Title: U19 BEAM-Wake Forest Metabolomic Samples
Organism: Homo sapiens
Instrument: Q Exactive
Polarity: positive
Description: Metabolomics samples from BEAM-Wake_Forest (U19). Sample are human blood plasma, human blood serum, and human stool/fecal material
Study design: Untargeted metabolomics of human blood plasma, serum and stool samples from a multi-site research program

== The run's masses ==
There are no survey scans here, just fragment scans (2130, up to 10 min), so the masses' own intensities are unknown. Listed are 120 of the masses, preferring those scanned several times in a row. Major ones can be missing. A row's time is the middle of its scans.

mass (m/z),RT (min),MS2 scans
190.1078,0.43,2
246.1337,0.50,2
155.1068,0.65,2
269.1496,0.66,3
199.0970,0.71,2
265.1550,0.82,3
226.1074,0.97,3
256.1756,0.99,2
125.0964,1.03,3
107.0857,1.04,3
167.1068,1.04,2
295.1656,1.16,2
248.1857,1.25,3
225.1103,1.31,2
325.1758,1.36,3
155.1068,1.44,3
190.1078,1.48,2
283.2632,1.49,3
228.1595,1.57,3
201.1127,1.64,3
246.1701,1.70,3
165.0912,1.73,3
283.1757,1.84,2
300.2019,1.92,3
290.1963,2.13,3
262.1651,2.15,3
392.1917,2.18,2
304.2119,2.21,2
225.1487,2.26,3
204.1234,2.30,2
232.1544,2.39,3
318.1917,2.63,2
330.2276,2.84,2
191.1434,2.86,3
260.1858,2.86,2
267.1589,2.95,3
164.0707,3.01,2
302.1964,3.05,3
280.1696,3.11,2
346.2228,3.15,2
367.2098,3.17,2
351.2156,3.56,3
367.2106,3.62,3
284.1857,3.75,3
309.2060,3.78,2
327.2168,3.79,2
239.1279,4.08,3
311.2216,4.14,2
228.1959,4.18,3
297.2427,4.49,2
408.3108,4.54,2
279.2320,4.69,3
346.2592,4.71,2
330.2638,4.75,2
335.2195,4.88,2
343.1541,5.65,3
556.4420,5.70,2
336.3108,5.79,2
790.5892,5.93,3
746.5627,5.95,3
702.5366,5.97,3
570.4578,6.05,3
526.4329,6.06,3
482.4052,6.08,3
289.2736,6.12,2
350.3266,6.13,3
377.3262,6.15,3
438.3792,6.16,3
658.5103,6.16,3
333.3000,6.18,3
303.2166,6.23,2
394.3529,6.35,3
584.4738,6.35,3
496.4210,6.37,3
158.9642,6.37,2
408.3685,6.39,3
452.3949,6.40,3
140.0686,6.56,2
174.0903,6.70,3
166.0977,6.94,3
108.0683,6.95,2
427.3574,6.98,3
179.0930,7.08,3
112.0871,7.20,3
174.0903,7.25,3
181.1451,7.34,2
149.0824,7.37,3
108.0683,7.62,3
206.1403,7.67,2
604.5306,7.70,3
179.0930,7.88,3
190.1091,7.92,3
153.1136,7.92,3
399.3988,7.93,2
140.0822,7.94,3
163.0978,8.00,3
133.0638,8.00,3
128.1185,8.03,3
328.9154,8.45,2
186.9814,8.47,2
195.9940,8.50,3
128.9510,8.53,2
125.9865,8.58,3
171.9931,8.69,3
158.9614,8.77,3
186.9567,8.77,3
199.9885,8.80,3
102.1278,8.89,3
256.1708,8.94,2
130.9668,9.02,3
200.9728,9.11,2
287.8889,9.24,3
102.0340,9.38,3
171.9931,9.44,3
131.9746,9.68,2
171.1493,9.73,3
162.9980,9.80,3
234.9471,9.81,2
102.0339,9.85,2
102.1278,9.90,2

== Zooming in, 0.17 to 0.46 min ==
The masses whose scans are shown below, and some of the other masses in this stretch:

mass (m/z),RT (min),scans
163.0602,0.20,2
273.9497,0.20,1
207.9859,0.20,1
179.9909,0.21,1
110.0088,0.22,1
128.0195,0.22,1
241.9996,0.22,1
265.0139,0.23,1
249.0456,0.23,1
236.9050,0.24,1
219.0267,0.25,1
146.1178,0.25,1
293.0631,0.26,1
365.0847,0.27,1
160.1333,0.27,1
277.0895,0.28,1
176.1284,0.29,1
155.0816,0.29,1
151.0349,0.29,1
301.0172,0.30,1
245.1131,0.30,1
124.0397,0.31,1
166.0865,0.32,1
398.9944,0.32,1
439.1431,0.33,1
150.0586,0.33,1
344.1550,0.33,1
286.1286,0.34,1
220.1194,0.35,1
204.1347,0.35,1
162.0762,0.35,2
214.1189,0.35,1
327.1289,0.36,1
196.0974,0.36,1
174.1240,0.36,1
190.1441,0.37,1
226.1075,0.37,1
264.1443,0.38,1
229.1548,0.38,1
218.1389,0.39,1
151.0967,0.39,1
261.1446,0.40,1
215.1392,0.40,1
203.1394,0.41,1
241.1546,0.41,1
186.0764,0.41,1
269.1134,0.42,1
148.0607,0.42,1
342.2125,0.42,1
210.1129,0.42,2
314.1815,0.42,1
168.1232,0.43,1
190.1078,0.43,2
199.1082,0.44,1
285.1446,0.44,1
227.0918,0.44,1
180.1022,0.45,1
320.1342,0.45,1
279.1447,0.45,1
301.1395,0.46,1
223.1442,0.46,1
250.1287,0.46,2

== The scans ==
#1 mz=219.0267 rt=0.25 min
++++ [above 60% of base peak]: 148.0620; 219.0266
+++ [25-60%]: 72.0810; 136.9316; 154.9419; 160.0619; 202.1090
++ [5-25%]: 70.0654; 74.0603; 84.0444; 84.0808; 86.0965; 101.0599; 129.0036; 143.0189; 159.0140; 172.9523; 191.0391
Small ions: 84.0444 C4H6NO+, 74.0603 C3H8NO+, 70.0654 C4H8N+.

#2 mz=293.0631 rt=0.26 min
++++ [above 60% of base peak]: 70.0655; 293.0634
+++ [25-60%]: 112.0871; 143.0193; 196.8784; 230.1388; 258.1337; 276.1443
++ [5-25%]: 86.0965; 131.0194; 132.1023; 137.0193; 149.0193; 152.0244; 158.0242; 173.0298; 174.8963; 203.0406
Small ions: 132.1023 C6H14NO2+, 112.0871 C5H10N3+, 86.0965 C5H12N+, 70.0655 C4H8N+.

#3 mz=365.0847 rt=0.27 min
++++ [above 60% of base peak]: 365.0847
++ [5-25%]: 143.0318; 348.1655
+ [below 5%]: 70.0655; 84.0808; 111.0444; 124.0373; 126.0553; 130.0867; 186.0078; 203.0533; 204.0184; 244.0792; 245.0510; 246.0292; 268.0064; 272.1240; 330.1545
Small ions: 130.0867 C6H12NO2+, 126.0553 C6H8NO2+, 111.0444 C6H7O2+, 84.0808 C5H10N+, 70.0655 C4H8N+.

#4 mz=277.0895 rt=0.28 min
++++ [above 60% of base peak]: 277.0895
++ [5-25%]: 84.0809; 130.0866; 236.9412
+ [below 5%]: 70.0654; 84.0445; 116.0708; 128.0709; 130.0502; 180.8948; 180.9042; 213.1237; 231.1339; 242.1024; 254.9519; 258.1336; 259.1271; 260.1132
Small ions: 130.0866 C6H12NO2+, 130.0502 C5H8NO3+, 128.0709 C6H10NO2+, 116.0708 C5H10NO2+, 84.0809 C5H10N+, 84.0445 C4H6NO+, 70.0654 C4H8N+.

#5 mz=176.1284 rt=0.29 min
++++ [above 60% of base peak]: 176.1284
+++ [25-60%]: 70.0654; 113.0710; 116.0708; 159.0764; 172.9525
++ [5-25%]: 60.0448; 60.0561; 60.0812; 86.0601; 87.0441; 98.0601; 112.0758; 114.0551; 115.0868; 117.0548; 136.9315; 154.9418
Likely formula C8H17NO3 ([M+H]+, ion C8H18NO3+).

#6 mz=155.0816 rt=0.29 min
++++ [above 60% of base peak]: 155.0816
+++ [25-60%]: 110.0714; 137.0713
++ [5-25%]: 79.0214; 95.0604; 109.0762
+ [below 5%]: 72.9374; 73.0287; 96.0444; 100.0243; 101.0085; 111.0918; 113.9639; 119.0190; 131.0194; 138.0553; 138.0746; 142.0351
Likely formula C7H10N2O2 ([M+H]+, ion C7H11N2O2+).
Fragment ions:
  155.0816 C7H11N2O2+ precursor
  137.0713 C7H9N2O+ (H2O lost)
  111.0918 C6H11N2+ (CO2 lost)
  109.0762 C6H9N2+ (CH2O2 lost)
  96.0444 C5H6NO+ (C2H5NO lost)
  95.0604 C5H7N2+ (C2H4O2 lost)
  73.0287 C3H5O2+ (C4H6N2 lost)
Ranked candidates for C7H10N2O2 [M+H]+:
  3-(1-methylimidazol-4-yl)propanoic acid, Cn1cnc(CCC(=O)O)c1 13%
  not listed 87%

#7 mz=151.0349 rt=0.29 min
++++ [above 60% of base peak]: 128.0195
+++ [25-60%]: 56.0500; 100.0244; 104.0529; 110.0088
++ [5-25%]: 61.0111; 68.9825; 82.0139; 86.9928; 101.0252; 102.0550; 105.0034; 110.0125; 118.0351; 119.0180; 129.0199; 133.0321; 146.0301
Reads as magnesium adduct ion (MgC5H7N2O2+). This scan alone may not settle the call.

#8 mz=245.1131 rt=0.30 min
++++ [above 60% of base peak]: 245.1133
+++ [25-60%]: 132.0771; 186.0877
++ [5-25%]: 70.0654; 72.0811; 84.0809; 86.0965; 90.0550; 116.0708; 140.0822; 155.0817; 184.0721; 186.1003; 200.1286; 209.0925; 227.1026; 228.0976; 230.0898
The ion is C10H17N2O5+. Likely class: Carboxylic acids and derivatives.
Fragment ions:
  245.1133 C10H17N2O5+ precursor
  230.0898 C9H14N2O5+•
  227.1026 C10H15N2O4+ (H2O lost)
  209.0925 C10H13N2O3+ (2 H2O lost)
  155.0817 C7H11N2O2+ (C3H6O3 lost)
  116.0708 C5H10NO2+
  90.0550 C3H8NO2+
  86.0965 C5H12N+
  84.0809 C5H10N+
  72.0811 C4H10N+
  70.0654 C4H8N+

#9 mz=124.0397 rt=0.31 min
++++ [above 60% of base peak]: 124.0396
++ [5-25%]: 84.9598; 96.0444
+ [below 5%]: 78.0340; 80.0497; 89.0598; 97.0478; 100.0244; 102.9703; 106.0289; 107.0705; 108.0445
[M+H]+ of C6H5NO2; best candidate, uncertain: nicotinic acid, O=C(O)c1cccnc1. Likely class: Pyridines and derivatives.
Fragment ions:
  124.0396 C6H6NO2+ precursor
  96.0444 C5H6NO+ (CO lost)
  80.0497 C5H6N+ (CO2 lost)
Ranked candidates for C6H5NO2 [M+H]+:
  nicotinic acid, O=C(O)c1cccnc1 64%
  Isonicotinic acid, O=C(O)c1ccncc1 9%
  1,4-dihydrofuro[3,4-b]pyrrol-6-one, O=C1OCc2cc[nH]c21 3%
  not listed 24%

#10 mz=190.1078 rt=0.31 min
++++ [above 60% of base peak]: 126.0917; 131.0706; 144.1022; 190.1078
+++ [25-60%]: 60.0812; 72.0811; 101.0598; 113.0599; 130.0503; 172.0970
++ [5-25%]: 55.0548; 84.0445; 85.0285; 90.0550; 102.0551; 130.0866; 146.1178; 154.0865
The ion is C8H16NO4+. Likely class: Carboxylic acids and derivatives. This scan alone may not settle the call.
Fragment ions:
  190.1078 C8H16NO4+ precursor
  172.0970 C8H14NO3+ (H2O lost)
  154.0865 C8H12NO2+ (2 H2O lost)
  146.1178 C7H16NO2+ (CO2 lost)
  144.1022 C7H14NO2+ (CH2O2 lost)
  131.0706 C6H11O3+ (C2H5NO lost)
  130.0866 C6H12NO2+ (C2H4O2 lost)
  130.0503 C5H8NO3+ (C3H8O lost)
  126.0917 C7H12NO+ (CH2O2 + H2O lost)
  113.0599 C6H9O2+ (C2H7NO2 lost)
  102.0551 C4H8NO2+ (C4H8O2 lost)
  101.0598 C5H9O2+ (C3H7NO2 lost)
  90.0550 C3H8NO2+
  85.0285 C4H5O2+
  84.0445 C4H6NO+
  72.0811 C4H10N+
  60.0812 C3H10N+
  55.0548 C4H7+

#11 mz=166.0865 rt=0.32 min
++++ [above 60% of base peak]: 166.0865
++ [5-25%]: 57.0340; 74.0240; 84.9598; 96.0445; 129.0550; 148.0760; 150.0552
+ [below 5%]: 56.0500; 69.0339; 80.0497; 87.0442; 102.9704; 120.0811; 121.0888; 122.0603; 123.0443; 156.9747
Likely formula C9H11NO2 ([M+H]+, ion C9H12NO2+).
Fragment ions:
  166.0865 C9H12NO2+ precursor
  150.0552 C8H8NO2+ (CH4 lost)
  148.0760 C9H10NO+ (H2O lost)
  123.0443 C7H7O2+ (C2H5N lost)
  122.0603 C7H8NO+ (C2H4O lost)
  121.0888 C8H11N+•
  120.0811 C8H10N+ (CH2O2 lost)
  96.0445 C5H6NO+ (C4H6O lost)
  87.0442 C4H7O2+ (C5H5N lost)
  80.0497 C5H6N+ (C4H6O2 lost)
  74.0240 C2H4NO2+ (C7H8 lost)
  69.0339 C4H5O+ (C5H7NO lost)
  57.0340 C3H5O+
  56.0500 C3H6N+
Ranked candidates for C9H11NO2 [M+H]+:
  4-(Dimethylamino)benzoic acid, CN(C)c1ccc(C(=O)O)cc1 17%
  not listed 83%

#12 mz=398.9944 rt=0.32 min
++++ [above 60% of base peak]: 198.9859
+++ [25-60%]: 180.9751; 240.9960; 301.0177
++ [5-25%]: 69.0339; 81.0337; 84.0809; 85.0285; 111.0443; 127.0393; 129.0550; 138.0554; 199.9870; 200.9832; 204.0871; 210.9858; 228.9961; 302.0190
Precursor loses H3PO4 to 301.0177. Small ions: 138.0554 C7H8NO2+, 129.0550 C6H9O3+, 127.0393 C6H7O3+, 111.0443 C6H7O2+, 85.0285 C4H5O2+, 84.0809 C5H10N+, 81.0337 C5H5O+, 69.0339 C4H5O+.

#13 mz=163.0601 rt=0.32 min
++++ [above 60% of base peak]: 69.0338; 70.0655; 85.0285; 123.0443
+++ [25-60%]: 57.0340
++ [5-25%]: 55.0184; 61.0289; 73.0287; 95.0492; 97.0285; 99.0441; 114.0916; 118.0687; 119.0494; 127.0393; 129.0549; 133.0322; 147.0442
Precursor loses 2 H2O to 127.0393, CH2O2 + H2O to 99.0441. Small ions: 129.0549 C6H9O3+, 99.0441 C5H7O2+, 97.0285 C5H5O2+, 95.0492 C6H7O+, 85.0285 C4H5O2+, 73.0287 C3H5O2+, 70.0655 C4H8N+, 69.0338 C4H5O+, 61.0289 C2H5O2+, 57.0340 C3H5O+, 55.0184 C3H3O+.

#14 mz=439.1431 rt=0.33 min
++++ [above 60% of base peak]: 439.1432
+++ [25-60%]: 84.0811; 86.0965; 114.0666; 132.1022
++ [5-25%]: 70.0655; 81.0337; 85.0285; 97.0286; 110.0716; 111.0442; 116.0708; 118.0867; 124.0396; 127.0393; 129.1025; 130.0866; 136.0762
Small ions: 136.0762 C8H10NO+, 132.1022 C6H14NO2+, 130.0866 C6H12NO2+, 129.1025 C6H13N2O+, 127.0393 C6H7O3+, 124.0396 C6H6NO2+, 118.0867 C5H12NO2+, 116.0708 C5H10NO2+, 114.0666 C4H8N3O+, 111.0442 C6H7O2+, 110.0716 C5H8N3+, 97.0286 C5H5O2+, 86.0965 C5H12N+, 85.0285 C4H5O2+, 84.0811 C5H10N+, 81.0337 C5H5O+, 70.0655 C4H8N+. Ranked ion formulas (unconfirmed): C22H23N4O4S+ 0.10.

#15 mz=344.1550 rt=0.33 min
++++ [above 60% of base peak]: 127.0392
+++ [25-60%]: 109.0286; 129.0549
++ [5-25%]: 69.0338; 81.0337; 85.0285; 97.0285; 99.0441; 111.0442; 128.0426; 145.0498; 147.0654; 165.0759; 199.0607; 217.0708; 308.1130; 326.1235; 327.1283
Likely formula C12H22O10 ([M+NH4]+, ion C12H26NO10+).
Fragment ions:
  327.1283 C12H23O10+ (NH3 lost)
  217.0708 C9H13O6+
  199.0607 C9H11O5+
  165.0759 C6H13O5+
  147.0654 C6H11O4+
  145.0498 C6H9O4+
  129.0549 C6H9O3+
  127.0392 C6H7O3+
  111.0442 C6H7O2+
  109.0286 C6H5O2+
  99.0441 C5H7O2+
  97.0285 C5H5O2+
  85.0285 C4H5O2+
  81.0337 C5H5O+
  69.0338 C4H5O+

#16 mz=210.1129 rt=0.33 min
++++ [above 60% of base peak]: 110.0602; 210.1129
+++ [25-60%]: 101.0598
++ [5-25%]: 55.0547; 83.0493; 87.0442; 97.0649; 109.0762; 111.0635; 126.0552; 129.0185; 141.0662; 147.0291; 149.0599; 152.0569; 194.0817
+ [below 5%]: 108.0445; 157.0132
Likely formula C11H15NO3 ([M+H]+, ion C11H16NO3+).
Fragment ions:
  210.1129 C11H16NO3+ precursor
  194.0817 C10H12NO3+ (CH4 lost)
  149.0599 C9H9O2+ (C2H7NO lost)
  126.0552 C6H8NO2+ (C5H8O lost)
  110.0602 C6H8NO+
  108.0445 C6H6NO+
  101.0598 C5H9O2+
  97.0649 C6H9O+
  87.0442 C4H7O2+
  83.0493 C5H7O+
  55.0547 C4H7+

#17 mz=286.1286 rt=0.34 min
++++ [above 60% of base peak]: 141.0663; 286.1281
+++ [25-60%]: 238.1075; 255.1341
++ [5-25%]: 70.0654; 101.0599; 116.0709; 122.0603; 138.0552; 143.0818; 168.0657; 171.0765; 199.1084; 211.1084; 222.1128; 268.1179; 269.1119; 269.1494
The ion is C13H20NO6+. This scan alone may not settle the call.

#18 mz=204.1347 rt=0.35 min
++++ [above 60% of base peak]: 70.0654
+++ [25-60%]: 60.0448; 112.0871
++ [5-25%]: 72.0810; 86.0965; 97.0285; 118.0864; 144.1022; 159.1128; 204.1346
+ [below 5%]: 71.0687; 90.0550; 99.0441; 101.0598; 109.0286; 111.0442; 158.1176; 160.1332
Likely formula C8H17N3O3 ([M+H]+, ion C8H18N3O3+). Likely class: Carboxylic acids and derivatives.
Fragment ions:
  204.1346 C8H18N3O3+ precursor
  159.1128 C7H15N2O2+ (CH3NO lost)
  144.1022 C7H14NO2+ (CH4N2O lost)
  118.0864 C5H12NO2+ (C3H6N2O lost)
  112.0871 C5H10N3+ (C3H8O3 lost)
  109.0286 C6H5O2+
  97.0285 C5H5O2+
  90.0550 C3H8NO2+
  86.0965 C5H12N+
  72.0810 C4H10N+
  70.0654 C4H8N+
  60.0448 C2H6NO+

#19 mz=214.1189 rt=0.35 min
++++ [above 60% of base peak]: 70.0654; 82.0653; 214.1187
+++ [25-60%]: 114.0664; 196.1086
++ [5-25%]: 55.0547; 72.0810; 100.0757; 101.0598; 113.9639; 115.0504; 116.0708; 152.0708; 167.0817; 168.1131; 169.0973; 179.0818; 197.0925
The ion is C9H16N3O3+.
Fragment ions:
  214.1187 C9H16N3O3+ precursor
  197.0925 C9H13N2O3+ (NH3 lost)
  196.1086 C9H14N3O2+ (H2O lost)
  179.0818 C9H11N2O2+ (H2O + NH3 lost)
  169.0973 C8H13N2O2+ (CH3NO lost)
  168.1131 C8H14N3O+ (CH2O2 lost)
  167.0817 C8H11N2O2+ (CH5NO lost)
  152.0708 C8H10NO2+ (CH6N2O lost)
  115.0504 C4H7N2O2+ (C5H9NO lost)
  114.0664 C4H8N3O+
  101.0598 C5H9O2+
  100.0757 C5H10NO+
  82.0653 C5H8N+
  72.0810 C4H10N+
  70.0654 C4H8N+
  55.0547 C4H7+

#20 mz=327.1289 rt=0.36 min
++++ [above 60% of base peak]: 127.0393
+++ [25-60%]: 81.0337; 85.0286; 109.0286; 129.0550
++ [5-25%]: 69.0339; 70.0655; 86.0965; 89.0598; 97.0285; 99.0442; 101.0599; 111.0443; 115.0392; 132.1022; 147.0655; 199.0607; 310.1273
Appears at about the same time as scan 15, and the two masses fit one molecule, C12H22O10, as [M+NH4]+ there and [M+H]+ here. Without that clue: Precursor loses C6H12O6 to 147.0655. Small ions: 147.0655 C6H11O4+, 132.1022 C6H14NO2+, 129.0550 C6H9O3+, 127.0393 C6H7O3+, 115.0392 C5H7O3+, 111.0443 C6H7O2+, 109.0286 C6H5O2+, 101.0599 C5H9O2+, 99.0442 C5H7O2+, 97.0285 C5H5O2+, 89.0598 C4H9O2+, 86.0965 C5H12N+, 85.0286 C4H5O2+, 81.0337 C5H5O+, 70.0655 C4H8N+, 69.0339 C4H5O+.

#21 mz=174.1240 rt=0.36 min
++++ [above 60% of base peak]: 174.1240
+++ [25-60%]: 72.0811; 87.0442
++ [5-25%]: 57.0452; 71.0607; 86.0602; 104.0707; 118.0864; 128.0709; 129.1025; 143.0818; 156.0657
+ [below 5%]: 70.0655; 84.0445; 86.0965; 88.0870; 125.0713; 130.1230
Likely formula C7H15N3O2 ([M+H]+, ion C7H16N3O2+).
Fragment ions:
  174.1240 C7H16N3O2+ precursor
  143.0818 C6H11N2O2+ (CH5N lost)
  129.1025 C6H13N2O+ (CH3NO lost)
  128.0709 C6H10NO2+ (CH6N2 lost)
  125.0713 C6H9N2O+
  118.0864 C5H12NO2+ (C2H4N2 lost)
  104.0707 C4H10NO2+ (C3H6N2 lost)
  88.0870 C3H10N3+ (C4H6O2 lost)
  87.0442 C4H7O2+ (C3H9N3 lost)
  86.0965 C5H12N+ (C2H4N2O2 lost)
  86.0602 C4H8NO+ (C3H8N2O lost)
  84.0445 C4H6NO+ (C3H10N2O lost)
  72.0811 C4H10N+
  71.0607 C3H7N2+
  70.0655 C4H8N+
  57.0452 C2H5N2+
Ranked candidates for C7H15N3O2 [M+H]+:
  CN=C(N)NC(C(=O)O)C(C)C (in silico) 5%
  CN=C(NC)NCCCC(=O)O (in silico) 4%
  NIO, CC(=N)NCCCC(N)C(=O)O 4%
  not listed 87%

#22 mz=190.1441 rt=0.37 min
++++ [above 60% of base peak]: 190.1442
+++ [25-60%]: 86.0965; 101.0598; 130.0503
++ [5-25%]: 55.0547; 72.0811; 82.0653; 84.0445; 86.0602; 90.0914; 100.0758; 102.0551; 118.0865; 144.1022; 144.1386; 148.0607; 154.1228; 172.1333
Likely formula C9H19NO3 ([M+H]+, ion C9H20NO3+).
Fragment ions:
  190.1442 C9H20NO3+ precursor
  172.1333 C9H18NO2+ (H2O lost)
  154.1228 C9H16NO+ (2 H2O lost)
  144.1386 C8H18NO+ (CH2O2 lost)
  144.1022 C7H14NO2+ (C2H6O lost)
  118.0865 C5H12NO2+ (C4H8O lost)
  102.0551 C4H8NO2+ (C5H12O lost)
  101.0598 C5H9O2+ (C4H11NO lost)
  100.0758 C5H10NO+ (C4H10O2 lost)
  90.0914 C4H12NO+
  86.0965 C5H12N+
  86.0602 C4H8NO+
  84.0445 C4H6NO+
  82.0653 C5H8N+
  72.0811 C4H10N+
  55.0547 C4H7+
Ranked candidates for C9H19NO3 [M+H]+:
  CC(O)C(C)NCCCCC(=O)O (in silico) 8%
  5-(4-hydroxybutylamino)pentanoic acid, O=C(O)CCCCNCCCCO 7%
  not listed 85%

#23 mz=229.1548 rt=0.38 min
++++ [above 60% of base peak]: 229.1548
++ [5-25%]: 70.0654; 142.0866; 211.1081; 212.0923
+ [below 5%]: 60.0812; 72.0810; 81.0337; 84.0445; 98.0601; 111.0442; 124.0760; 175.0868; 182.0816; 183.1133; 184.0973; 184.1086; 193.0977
The ion is C11H21N2O3+. This scan alone may not settle the call.
Fragment ions:
  229.1548 C11H21N2O3+ precursor
  184.0973 C9H14NO3+ (C2H7N lost)
  183.1133 C9H15N2O2+ (C2H6O lost)
  142.0866 C7H12NO2+ (C4H9NO lost)
  124.0760 C7H10NO+
  111.0442 C6H7O2+
  98.0601 C5H8NO+
  84.0445 C4H6NO+
  81.0337 C5H5O+
  72.0810 C4H10N+
  70.0654 C4H8N+
  60.0812 C3H10N+

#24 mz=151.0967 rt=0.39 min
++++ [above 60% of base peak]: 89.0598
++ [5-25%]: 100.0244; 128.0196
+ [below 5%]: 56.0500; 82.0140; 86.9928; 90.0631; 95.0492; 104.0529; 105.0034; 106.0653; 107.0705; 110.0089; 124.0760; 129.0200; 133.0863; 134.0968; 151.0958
[M+H]+ of C6H14O4, probably Triethylene glycol, OCCOCCOCCO. Likely class: Organooxygen compounds.
Fragment ions:
  151.0958 C6H15O4+ precursor
  89.0598 C4H9O2+ from *CCOCCO
Ranked candidates for C6H14O4 [M+H]+:
  Triethylene glycol, OCCOCCOCCO 77%
  not listed 23%

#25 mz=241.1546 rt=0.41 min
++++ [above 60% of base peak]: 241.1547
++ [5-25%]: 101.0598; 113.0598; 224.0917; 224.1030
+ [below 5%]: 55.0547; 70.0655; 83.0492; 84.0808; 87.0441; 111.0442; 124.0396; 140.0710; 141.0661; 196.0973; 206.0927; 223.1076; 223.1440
Ion formula probably C12H21N2O3+. This scan alone may not settle the call.
Fragment ions:
  241.1547 C12H21N2O3+ precursor
  223.1440 C12H19N2O2+ (H2O lost)
  196.0973 C10H14NO3+ (C2H7N lost)
  141.0661 C6H9N2O2+
  140.0710 C7H10NO2+
  124.0396 C6H6NO2+
  113.0598 C6H9O2+
  111.0442 C6H7O2+
  101.0598 C5H9O2+
  87.0441 C4H7O2+
  84.0808 C5H10N+
  83.0492 C5H7O+
  70.0655 C4H8N+
  55.0547 C4H7+

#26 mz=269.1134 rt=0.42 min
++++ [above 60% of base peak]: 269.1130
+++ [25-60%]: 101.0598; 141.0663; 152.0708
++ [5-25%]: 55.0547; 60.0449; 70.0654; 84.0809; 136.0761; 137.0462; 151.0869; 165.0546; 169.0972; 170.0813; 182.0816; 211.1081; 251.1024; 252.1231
Tentatively Ser-Tyr, NC(CO)C(=O)NC(Cc1ccc(O)cc1)C(=O)O or a related isomer (C12H16N2O5, [M+H]+). Likely class: Carboxylic acids and derivatives.
Fragment ions:
  269.1130 C12H17N2O5+ precursor
  251.1024 C12H15N2O4+ (H2O lost)
  211.1081 C10H15N2O3+ (C2H2O2 lost)
  182.0816 C9H12NO3+ (C3H5NO2 lost)
  170.0813 C8H12NO3+ (C4H5NO2 lost)
  169.0972 C8H13N2O2+
  165.0546 C9H9O3+
  152.0708 C8H10NO2+
  151.0869 C8H11N2O+
  141.0663 C6H9N2O2+
  136.0761 C8H10NO+
  101.0598 C5H9O2+
  84.0809 C5H10N+
  70.0654 C4H8N+
  60.0449 C2H6NO+
  55.0547 C4H7+

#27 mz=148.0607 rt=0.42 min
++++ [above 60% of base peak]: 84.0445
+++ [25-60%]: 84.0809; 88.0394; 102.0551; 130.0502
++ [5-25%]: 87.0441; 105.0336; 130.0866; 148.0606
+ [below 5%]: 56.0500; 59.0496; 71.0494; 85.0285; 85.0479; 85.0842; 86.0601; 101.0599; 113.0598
The ion is C5H10NO4+. Likely class: Carboxylic acids and derivatives.
Fragment ions:
  148.0606 C5H10NO4+ precursor
  130.0502 C5H8NO3+ (H2O lost)
  102.0551 C4H8NO2+ (CH2O2 lost)
  88.0394 C3H6NO2+ (C2H4O2 lost)
  87.0441 C4H7O2+ (CH3NO2 lost)
  84.0445 C4H6NO+ (CH2O2 + H2O lost)
  71.0494 C4H7O+ (CH3NO3 lost)
  56.0500 C3H6N+ (C2H4O4 lost)

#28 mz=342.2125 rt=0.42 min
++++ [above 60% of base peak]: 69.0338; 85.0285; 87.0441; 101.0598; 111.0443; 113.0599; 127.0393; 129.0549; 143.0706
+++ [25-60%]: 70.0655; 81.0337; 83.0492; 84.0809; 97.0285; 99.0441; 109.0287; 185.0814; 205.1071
Ranked ion formulas (unconfirmed): C14H32NO8+ 0.86. Assuming C14H32NO8+: peaks explained: 185.0814 C9H13O4+, 143.0706 C7H11O3+, 129.0549 C6H9O3+, 127.0393 C6H7O3+, 113.0599 C6H9O2+, 111.0443 C6H7O2+, 109.0287 C6H5O2+, 101.0598 C5H9O2+, 99.0441 C5H7O2+, 97.0285 C5H5O2+, 87.0441 C4H7O2+, 85.0285 C4H5O2+, 83.0492 C5H7O+, 81.0337 C5H5O+, 69.0338 C4H5O+.

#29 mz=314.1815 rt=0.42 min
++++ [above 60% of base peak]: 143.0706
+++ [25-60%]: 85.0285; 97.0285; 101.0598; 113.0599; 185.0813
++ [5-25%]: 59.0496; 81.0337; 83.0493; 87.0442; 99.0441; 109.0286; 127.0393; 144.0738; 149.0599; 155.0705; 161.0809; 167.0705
Likely formula C12H24O8 ([M+NH4]+, ion C12H28NO8+).
Fragment ions:
  185.0813 C9H13O4+
  167.0705 C9H11O3+
  161.0809 C7H13O4+
  155.0705 C8H11O3+
  149.0599 C9H9O2+
  143.0706 C7H11O3+
  127.0393 C6H7O3+
  113.0599 C6H9O2+
  109.0286 C6H5O2+
  101.0598 C5H9O2+
  99.0441 C5H7O2+
  97.0285 C5H5O2+
  87.0442 C4H7O2+
  85.0285 C4H5O2+
  83.0493 C5H7O+
  81.0337 C5H5O+
  59.0496 C3H7O+

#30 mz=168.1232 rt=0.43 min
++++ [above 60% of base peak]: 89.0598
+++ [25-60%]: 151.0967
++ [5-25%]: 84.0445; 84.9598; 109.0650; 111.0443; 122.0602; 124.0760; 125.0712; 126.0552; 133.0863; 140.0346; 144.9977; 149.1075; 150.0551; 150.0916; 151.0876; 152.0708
Comes out with scan 24, and the two masses fit one molecule, C6H14O4, as [M+H]+ there and [M+NH4]+ here. [M+NH4]+ of C6H14O4; best candidate, uncertain: Triethylene glycol, OCCOCCOCCO.
Fragment ions:
  151.0967 C6H15O4+ (NH3 lost)
  133.0863 C6H13O3+ (H2O + NH3 lost)
  89.0598 C4H9O2+
Ranked candidates for C6H14O4 [M+NH4]+:
  Triethylene glycol, OCCOCCOCCO 69%
  not listed 31%

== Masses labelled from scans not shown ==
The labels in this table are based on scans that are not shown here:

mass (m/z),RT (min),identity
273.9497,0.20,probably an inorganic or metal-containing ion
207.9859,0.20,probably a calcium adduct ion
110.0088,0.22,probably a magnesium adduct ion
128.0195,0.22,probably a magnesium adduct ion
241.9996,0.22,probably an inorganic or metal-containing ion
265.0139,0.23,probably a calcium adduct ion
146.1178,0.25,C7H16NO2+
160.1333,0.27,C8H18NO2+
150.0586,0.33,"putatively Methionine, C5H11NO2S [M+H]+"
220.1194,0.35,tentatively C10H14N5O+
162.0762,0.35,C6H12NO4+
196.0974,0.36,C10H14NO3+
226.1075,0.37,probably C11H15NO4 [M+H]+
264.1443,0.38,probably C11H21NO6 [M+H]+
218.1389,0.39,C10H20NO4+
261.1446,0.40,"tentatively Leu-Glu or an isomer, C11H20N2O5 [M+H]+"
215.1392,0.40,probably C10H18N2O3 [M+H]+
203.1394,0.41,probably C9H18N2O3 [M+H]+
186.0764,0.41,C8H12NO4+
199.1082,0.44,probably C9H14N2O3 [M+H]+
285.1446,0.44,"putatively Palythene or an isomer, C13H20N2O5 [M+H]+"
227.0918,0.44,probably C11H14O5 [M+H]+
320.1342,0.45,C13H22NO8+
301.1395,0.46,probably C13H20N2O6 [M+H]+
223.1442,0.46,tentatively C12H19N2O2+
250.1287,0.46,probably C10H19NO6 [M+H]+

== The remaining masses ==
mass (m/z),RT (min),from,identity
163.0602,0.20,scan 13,unassigned
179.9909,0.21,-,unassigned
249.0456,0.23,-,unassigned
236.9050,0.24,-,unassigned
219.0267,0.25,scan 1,unassigned
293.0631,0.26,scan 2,unassigned
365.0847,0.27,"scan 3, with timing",probably [M+K]+ of the molecule that gives 344.1550 (C12H22O10)
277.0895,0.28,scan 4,unassigned
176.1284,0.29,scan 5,probably C8H17NO3 [M+H]+
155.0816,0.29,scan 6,probably C7H10N2O2 [M+H]+
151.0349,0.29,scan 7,probably a magnesium adduct ion
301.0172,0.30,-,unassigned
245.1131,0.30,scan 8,C10H17N2O5+
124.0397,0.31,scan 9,"tentatively nicotinic acid, C6H5NO2 [M+H]+"
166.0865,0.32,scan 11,probably C9H11NO2 [M+H]+
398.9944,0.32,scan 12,unassigned
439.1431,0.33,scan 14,unassigned
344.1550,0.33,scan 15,probably C12H22O10 [M+NH4]+
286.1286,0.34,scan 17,probably C13H20NO6+
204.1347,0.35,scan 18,probably C8H17N3O3 [M+H]+
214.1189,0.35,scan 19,C9H16N3O3+
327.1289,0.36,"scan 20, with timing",probably [M+H]+ of the molecule that gives 344.1550 (C12H22O10)
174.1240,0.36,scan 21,probably C7H15N3O2 [M+H]+
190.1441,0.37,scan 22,probably C9H19NO3 [M+H]+
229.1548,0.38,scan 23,probably C11H21N2O3+
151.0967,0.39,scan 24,"likely Triethylene glycol, C6H14O4 [M+H]+, usually a lab contaminant"
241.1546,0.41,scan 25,tentatively C12H21N2O3+
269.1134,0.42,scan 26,"tentatively Ser-Tyr or an isomer, C12H16N2O5 [M+H]+"
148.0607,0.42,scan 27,C5H10NO4+
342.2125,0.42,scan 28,unassigned
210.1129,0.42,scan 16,probably C11H15NO3 [M+H]+
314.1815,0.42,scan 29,probably C12H24O8 [M+NH4]+
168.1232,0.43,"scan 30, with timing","probably [M+NH4]+ of the molecule that gives 151.0967 (likely Triethylene glycol), usually a lab contaminant"
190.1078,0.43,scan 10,probably C8H16NO4+
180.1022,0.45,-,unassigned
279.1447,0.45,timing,probably [M+H-H2O]+ of the molecule that gives 314.1815 (C12H24O8)

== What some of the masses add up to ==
- At 0.33 min, 3 masses probably come from one molecule, C12H22O10: 344.1550 [M+NH4]+, 327.1289 [M+H]+ and 365.0847 [M+K]+.
- At 0.39 min, 2 masses probably come from one molecule, likely Triethylene glycol (C6H14O4), usually a lab contaminant: 151.0967 [M+H]+ and 168.1232 [M+NH4]+.
- At 0.42 min, 2 masses probably come from one molecule, C12H24O8: 314.1815 [M+NH4]+ and 279.1447 [M+H-H2O]+.